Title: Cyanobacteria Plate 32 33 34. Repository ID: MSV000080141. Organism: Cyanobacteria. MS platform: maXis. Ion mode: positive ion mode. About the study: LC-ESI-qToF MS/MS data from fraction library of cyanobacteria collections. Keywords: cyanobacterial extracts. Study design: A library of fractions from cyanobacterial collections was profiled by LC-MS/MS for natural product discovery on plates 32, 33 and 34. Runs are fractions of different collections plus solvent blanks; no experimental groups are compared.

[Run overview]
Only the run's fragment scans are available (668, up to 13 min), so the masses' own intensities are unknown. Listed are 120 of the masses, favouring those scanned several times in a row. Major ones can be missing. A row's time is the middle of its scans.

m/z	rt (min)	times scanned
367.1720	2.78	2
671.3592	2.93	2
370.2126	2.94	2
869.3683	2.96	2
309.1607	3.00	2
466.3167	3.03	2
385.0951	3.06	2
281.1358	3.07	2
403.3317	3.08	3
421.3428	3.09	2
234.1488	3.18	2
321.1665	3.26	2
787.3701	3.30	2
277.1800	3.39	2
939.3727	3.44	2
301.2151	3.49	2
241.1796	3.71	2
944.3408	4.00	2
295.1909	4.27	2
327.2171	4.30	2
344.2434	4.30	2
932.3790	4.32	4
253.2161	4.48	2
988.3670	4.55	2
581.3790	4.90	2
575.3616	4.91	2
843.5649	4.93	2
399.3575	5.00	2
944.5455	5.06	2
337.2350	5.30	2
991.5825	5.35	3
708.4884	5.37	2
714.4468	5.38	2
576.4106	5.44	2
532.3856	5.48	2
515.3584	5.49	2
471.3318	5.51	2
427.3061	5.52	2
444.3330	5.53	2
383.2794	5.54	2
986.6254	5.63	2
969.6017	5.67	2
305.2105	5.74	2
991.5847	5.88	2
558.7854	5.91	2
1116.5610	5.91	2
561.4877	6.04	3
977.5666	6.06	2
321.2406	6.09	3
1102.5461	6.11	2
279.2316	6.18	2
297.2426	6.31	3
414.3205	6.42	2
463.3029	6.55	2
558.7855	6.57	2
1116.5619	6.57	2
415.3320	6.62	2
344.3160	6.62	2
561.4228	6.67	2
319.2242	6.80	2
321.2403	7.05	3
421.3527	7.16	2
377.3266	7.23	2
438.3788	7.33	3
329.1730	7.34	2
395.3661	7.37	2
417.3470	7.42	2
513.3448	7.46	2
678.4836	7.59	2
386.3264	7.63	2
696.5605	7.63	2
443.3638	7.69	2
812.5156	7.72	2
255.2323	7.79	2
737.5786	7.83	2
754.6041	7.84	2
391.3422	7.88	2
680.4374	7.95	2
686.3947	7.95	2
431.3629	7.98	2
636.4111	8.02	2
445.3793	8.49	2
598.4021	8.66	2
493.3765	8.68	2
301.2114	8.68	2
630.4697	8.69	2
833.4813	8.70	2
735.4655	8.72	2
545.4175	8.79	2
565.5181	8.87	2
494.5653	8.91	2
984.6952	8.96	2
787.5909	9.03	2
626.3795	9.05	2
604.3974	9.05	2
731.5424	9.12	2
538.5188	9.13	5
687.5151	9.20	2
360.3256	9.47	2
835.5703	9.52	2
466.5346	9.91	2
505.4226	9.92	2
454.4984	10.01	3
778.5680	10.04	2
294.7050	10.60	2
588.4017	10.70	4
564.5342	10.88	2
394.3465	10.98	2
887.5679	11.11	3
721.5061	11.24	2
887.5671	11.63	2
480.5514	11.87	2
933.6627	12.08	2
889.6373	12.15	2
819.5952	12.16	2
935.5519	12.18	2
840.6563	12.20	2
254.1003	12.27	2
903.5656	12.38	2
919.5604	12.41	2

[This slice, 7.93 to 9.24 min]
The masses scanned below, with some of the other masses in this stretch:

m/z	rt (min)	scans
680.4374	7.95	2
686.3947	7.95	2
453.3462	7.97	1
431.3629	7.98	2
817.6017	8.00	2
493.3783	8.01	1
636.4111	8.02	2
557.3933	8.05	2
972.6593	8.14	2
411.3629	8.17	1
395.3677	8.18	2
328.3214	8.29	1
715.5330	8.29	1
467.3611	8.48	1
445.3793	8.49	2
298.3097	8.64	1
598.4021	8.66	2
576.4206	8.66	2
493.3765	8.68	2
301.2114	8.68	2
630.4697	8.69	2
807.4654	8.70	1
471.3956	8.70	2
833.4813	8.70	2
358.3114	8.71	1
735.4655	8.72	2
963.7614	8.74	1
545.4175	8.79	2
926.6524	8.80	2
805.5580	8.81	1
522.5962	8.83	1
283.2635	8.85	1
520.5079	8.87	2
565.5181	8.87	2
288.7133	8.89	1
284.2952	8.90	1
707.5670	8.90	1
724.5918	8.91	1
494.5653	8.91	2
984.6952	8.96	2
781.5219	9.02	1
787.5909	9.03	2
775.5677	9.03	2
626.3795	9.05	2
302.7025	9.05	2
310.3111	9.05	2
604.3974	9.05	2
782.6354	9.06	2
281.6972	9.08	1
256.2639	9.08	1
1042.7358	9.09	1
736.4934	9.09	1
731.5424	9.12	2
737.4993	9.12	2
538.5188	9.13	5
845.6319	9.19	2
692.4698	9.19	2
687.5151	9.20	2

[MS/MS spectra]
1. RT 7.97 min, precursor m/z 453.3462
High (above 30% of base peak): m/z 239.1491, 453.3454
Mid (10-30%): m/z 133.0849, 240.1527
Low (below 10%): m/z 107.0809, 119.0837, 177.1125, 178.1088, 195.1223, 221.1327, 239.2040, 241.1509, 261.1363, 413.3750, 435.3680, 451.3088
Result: Ion formula C27H46N2NaO2+; adduct and structure open. Another ion of the same compound would help confirm this.

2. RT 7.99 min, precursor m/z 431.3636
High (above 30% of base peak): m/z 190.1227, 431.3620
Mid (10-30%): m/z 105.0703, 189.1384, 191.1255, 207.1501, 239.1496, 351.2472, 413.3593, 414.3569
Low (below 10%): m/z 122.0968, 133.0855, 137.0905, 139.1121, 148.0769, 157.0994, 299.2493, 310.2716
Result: Likely formula C27H46N2O2 ([M+H]+, ion C27H47N2O2+).
Ranked candidates for C27H46N2O2 [M+H]+:
CCCCCCCCCCCCCCC(=O)NCCCC(=O)NCCc1ccccc1 (in silico): 0.12
not listed: 0.88
Annotated peaks:
431.3620 C27H47N2O2+ (precursor)
299.2493 C20H31N2+
207.1501 C12H19N2O+
190.1227 C12H16NO+
189.1384 C12H17N2+
139.1121 C9H15O+
122.0968 C8H12N+
105.0703 C8H9+

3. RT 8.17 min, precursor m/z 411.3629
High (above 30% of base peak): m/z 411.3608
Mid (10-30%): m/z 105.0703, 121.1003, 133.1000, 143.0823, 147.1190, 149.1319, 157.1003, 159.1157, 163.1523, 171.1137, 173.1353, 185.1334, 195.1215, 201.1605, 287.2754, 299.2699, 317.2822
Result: Ion formula probably C29H47O+.

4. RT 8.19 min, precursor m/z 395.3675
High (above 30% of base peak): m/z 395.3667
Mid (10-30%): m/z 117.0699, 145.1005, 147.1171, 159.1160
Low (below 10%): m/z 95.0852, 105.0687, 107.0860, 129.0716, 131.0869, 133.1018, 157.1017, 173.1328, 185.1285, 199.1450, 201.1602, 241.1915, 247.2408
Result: Ion formula probably C29H47+. Likely class: Steroids and steroid derivatives.
Ranked candidates:
Ikshusterol, CCC(CCC(C)C1CCC2C3C(O)C=C4CC(O)CCC4(C)C3CCC12C)C(C)C as [M+H-2H2O]+: 0.19
Stigmast-4-ene-3,6-diol, CCC(CCC(C)C1CCC2C3CC(O)C4=CC(O)CCC4(C)C3CCC12C)C(C)C as [M+H-2H2O]+: 0.04
CCC(CCC(C)C1CCC2C3C=CC4=CC=CCC4(C)C3CCC12C)C(C)C as [M+H]+: 0.04
not listed: 0.73
Annotated peaks:
395.3667 C29H47+ (precursor)
247.2408 C18H31+
173.1328 C13H17+
159.1160 C12H15+
157.1017 C12H13+
147.1171 C11H15+
145.1005 C11H13+
133.1018 C10H13+
117.0699 C9H9+
107.0860 C8H11+
105.0687 C8H9+
95.0852 C7H11+

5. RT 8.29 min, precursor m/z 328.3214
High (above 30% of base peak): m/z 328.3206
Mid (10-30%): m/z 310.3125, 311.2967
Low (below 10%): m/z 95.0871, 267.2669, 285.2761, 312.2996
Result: Ion formula probably C20H42NO2+. This spectrum alone may not be enough to confirm it.

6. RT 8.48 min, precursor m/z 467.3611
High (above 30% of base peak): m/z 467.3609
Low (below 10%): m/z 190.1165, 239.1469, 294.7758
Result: Ion formula C28H48N2NaO2+; adduct and structure open. Another ion of the same compound would help confirm this.

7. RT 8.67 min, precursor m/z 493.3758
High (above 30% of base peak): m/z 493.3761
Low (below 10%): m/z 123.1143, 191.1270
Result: Likely formula C30H50N2O2 ([M+Na]+, ion C30H50N2NaO2+). Another ion of the same compound would help confirm this.

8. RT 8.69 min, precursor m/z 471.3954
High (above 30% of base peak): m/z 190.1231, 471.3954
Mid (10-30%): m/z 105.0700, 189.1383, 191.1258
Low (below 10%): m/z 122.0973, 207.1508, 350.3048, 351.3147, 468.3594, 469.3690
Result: Comes out with scan 7, and the two masses fit one molecule, C30H50N2O2, as [M+Na]+ there and [M+H]+ here. That would make the ion C30H51N2O2+.
Ranked candidates for C30H50N2O2 [M+H]+:
CCCCCCCCC=CCCCCCCCC(=O)NCCCC(=O)NCCc1ccccc1 (in silico): 0.19
not listed: 0.81
Annotated peaks:
471.3954 C30H51N2O2+ (precursor)
350.3048 C22H40NO2+
190.1231 C12H16NO+
189.1383 C12H17N2+
122.0973 C8H12N+
105.0700 C8H9+

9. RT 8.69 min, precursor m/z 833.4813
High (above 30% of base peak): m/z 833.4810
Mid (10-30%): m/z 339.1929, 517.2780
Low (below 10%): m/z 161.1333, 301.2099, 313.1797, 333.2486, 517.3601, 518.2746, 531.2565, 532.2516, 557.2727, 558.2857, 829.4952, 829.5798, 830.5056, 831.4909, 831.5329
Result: By mass alone: 161.1333 C12H17+. Formula: undetermined. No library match.

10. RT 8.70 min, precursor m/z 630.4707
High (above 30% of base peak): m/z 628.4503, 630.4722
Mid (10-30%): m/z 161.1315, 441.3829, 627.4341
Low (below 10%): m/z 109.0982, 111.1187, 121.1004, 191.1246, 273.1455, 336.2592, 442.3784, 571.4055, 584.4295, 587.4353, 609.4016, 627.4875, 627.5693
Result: Mass differences fit C2H6O to 584.4295. By mass alone: 121.1004 C9H13+. Formula: undetermined. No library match.

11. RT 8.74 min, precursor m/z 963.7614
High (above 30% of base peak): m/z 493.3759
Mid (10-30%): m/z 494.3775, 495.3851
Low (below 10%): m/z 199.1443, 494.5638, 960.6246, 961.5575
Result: Elutes with scan 7, and together they fit one molecule, C30H50N2O2, as [M+Na]+ there and [2M+Na]+ here. That would make the ion C60H100N4NaO4+.
Annotated peaks:
494.5638 C34H72N+

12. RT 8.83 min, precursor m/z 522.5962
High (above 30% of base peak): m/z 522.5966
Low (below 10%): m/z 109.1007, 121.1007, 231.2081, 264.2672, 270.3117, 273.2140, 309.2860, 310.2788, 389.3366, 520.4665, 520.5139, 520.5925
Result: Ion formula probably C36H76N+. This scan alone may not settle the call.

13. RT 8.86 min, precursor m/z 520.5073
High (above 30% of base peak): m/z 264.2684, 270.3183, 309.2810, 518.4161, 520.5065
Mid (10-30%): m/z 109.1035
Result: Formula only (level 4): ion C34H66NO2+; adduct uncertain.
Annotated peaks:
520.5065 C34H66NO2+ (precursor)
264.2684 C18H34N+

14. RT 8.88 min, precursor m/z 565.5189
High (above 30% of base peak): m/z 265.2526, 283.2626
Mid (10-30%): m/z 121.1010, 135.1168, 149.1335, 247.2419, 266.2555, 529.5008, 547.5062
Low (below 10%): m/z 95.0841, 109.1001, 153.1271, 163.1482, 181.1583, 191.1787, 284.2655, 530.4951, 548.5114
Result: Ion formula C36H69O4+; adduct and structure open. Likely class: Fatty Acyls.
Annotated peaks:
547.5062 C36H67O3+ (loss of H2O)
529.5008 C36H65O2+ (loss of 2 H2O)
283.2626 C18H35O2+
265.2526 C18H33O+
247.2419 C18H31+
191.1787 C14H23+
181.1583 C12H21O+
163.1482 C12H19+
153.1271 C10H17O+
135.1168 C10H15+
121.1010 C9H13+
109.1001 C8H13+

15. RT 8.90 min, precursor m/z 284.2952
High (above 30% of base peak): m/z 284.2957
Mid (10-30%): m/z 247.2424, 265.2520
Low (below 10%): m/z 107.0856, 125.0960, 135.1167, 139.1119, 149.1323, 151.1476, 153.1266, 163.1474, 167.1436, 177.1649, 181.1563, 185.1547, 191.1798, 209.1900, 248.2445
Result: Likely formula C18H37NO ([M+H]+, ion C18H38NO+).

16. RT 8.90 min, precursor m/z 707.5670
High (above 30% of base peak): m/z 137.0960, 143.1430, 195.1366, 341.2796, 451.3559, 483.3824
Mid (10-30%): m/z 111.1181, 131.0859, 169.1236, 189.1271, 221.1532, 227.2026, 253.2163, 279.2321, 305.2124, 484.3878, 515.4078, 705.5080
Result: By mass alone: 131.0859 C10H11+. Candidate ion formulas, none certain: C38H80N2O7P+ 0.08. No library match.

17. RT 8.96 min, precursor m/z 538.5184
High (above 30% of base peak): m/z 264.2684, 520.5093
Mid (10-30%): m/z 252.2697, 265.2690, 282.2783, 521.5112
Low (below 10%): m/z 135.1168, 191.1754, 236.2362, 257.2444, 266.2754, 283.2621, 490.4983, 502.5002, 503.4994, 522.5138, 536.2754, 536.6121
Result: Level 3: Cer 18:1;O2/16:0 | C34H67NO3 | [M+H]+.
Annotated peaks:
520.5093 C34H66NO2+ (loss of H2O)
502.5002 C34H64NO+ (loss of 2 H2O)
283.2621 C18H35O2+
282.2783 C18H36NO+
264.2684 C18H34N+
252.2697 C17H34N+
236.2362 C16H30N+
135.1168 C10H15+

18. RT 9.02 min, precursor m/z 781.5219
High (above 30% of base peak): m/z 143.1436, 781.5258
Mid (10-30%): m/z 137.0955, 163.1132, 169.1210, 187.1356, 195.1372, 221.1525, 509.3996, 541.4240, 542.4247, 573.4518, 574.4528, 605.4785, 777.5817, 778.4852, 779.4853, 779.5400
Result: By mass alone: 143.1436 C9H19O+. Formula: undetermined. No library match.

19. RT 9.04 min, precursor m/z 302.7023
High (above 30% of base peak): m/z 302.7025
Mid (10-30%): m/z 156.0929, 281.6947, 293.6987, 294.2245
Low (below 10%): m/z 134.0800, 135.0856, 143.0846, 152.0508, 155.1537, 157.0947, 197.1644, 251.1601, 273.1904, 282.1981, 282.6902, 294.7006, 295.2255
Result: Formula: undetermined. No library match.

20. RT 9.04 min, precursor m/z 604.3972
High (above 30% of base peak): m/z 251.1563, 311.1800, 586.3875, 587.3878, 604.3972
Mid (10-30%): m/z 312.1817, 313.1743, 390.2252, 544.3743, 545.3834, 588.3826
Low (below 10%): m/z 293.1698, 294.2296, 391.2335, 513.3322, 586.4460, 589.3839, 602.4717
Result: Mass differences fit H2O to 586.3875, C2H4O2 to 544.3743. Formula: undetermined. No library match.

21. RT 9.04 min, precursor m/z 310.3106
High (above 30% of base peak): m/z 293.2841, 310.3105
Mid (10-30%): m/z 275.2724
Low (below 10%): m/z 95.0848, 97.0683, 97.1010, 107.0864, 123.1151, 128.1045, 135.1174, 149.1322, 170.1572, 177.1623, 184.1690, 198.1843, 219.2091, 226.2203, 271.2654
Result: Tentatively the lipid FA 20:1 amide (C20H39NO, [M+H]+).
Annotated peaks:
310.3105 C20H40NO+ (precursor)
293.2841 C20H37O+ (loss of NH3)
275.2724 C20H35+ (loss of H2O + NH3)
198.1843 C12H24NO+
184.1690 C11H22NO+
149.1322 C11H17+
135.1174 C10H15+
107.0864 C8H11+
97.1010 C7H13+
95.0848 C7H11+

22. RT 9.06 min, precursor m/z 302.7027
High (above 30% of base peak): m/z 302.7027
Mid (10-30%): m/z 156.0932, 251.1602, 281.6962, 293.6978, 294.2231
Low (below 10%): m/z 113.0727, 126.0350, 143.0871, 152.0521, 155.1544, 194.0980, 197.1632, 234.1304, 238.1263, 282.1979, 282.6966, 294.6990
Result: Formula: undetermined. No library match.

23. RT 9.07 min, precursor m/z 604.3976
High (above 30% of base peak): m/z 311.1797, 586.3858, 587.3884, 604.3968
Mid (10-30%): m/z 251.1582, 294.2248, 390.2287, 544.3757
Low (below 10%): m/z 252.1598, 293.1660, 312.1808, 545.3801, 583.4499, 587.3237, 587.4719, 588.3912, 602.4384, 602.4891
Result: Mass differences fit H2O to 586.3858, C2H4O2 to 544.3757. Formula: undetermined. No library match.

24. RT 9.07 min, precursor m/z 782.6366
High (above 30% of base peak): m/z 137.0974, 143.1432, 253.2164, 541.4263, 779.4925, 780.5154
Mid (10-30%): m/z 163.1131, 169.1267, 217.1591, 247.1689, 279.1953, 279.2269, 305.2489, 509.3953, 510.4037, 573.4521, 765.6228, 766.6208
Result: Formula: undetermined. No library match.

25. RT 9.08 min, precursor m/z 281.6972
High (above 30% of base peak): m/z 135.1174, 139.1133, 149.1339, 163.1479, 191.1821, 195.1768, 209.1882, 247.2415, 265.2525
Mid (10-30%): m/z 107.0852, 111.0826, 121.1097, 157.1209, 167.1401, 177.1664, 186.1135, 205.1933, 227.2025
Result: Formula: undetermined. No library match.

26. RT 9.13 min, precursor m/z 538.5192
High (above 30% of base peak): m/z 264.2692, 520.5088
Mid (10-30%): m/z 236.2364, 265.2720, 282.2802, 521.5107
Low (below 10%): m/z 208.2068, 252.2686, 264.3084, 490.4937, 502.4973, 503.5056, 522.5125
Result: Level 3: Cer 18:1;O2/16:0 | C34H67NO3 | [M+H]+.
Annotated peaks:
520.5088 C34H66NO2+ (loss of H2O)
502.4973 C34H64NO+ (loss of 2 H2O)
282.2802 C18H36NO+
264.2692 C18H34N+
252.2686 C17H34N+
236.2364 C16H30N+

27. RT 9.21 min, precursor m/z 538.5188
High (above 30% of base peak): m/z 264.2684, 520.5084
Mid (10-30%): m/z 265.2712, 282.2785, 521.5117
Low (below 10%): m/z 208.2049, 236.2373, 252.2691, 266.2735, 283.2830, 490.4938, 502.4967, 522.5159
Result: ceramide; Cer 18:1;O2/16:0; C34H67NO3; [M+H]+.
Annotated peaks:
520.5084 C34H66NO2+ (loss of H2O)
502.4967 C34H64NO+ (loss of 2 H2O)
282.2785 C18H36NO+
264.2684 C18H34N+
252.2691 C17H34N+
236.2373 C16H30N+
208.2049 C14H26N+

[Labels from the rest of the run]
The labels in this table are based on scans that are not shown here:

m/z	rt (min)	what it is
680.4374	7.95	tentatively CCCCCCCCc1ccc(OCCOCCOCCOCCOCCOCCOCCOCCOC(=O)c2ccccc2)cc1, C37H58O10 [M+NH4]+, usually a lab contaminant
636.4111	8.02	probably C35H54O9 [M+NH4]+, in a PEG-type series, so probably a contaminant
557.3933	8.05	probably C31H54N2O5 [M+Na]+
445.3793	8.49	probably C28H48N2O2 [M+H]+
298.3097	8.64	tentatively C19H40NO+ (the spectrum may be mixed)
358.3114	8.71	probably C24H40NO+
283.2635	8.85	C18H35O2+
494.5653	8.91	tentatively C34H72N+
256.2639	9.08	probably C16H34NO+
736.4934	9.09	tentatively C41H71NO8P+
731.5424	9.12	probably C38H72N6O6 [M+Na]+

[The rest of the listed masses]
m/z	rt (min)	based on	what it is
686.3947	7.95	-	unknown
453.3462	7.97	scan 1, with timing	probably [M+Na]+ of the molecule that gives 431.3629 (C27H46N2O2)
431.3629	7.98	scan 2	probably C27H46N2O2 [M+H]+
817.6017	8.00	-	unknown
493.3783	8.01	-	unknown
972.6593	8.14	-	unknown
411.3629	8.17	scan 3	tentatively C29H47O+
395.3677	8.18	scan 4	tentatively C29H47+
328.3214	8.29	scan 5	tentatively C20H42NO2+
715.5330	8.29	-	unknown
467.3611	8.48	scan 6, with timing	probably [M+Na]+ of the molecule that gives 445.3793 (C28H48N2O2)
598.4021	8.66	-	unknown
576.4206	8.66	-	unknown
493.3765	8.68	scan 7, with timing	probably [M+Na]+ of the molecule that gives 471.3956 (C30H50N2O2)
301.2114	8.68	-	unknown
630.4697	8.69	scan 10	unknown
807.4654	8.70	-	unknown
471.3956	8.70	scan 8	probably C30H50N2O2 [M+H]+
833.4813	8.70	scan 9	unknown
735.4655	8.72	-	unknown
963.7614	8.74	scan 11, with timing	probably [2M+Na]+ of the molecule that gives 471.3956 (C30H50N2O2)
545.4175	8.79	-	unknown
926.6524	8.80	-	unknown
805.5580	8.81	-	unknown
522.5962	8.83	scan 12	tentatively C36H76N+
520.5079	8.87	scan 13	C34H66NO2+
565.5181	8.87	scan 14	C36H69O4+
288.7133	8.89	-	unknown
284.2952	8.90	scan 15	probably C18H37NO [M+H]+
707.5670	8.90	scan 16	unknown
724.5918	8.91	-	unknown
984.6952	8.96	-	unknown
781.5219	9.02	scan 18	unknown
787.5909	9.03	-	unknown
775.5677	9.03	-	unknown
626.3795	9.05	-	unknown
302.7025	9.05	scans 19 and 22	unknown
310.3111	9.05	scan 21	tentatively FA 20:1 amide, C20H39NO [M+H]+
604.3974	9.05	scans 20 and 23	unknown
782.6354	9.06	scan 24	unknown
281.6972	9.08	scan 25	unknown
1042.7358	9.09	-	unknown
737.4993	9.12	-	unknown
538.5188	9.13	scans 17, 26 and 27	Cer 18:1;O2/16:0, C34H67NO3 [M+H]+
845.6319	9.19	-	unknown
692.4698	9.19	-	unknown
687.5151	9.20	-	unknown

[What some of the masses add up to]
- At 7.98 min, 2 masses probably come from one molecule, C27H46N2O2: 431.3629 [M+H]+ and 453.3462 [M+Na]+.
- At 8.49 min, 2 masses probably come from one molecule, C28H48N2O2: 445.3793 [M+H]+ and 467.3611 [M+Na]+.
- At 8.70 min, 3 masses probably come from one molecule, C30H50N2O2: 471.3956 [M+H]+, 493.3765 [M+Na]+ and 963.7614 [2M+Na]+.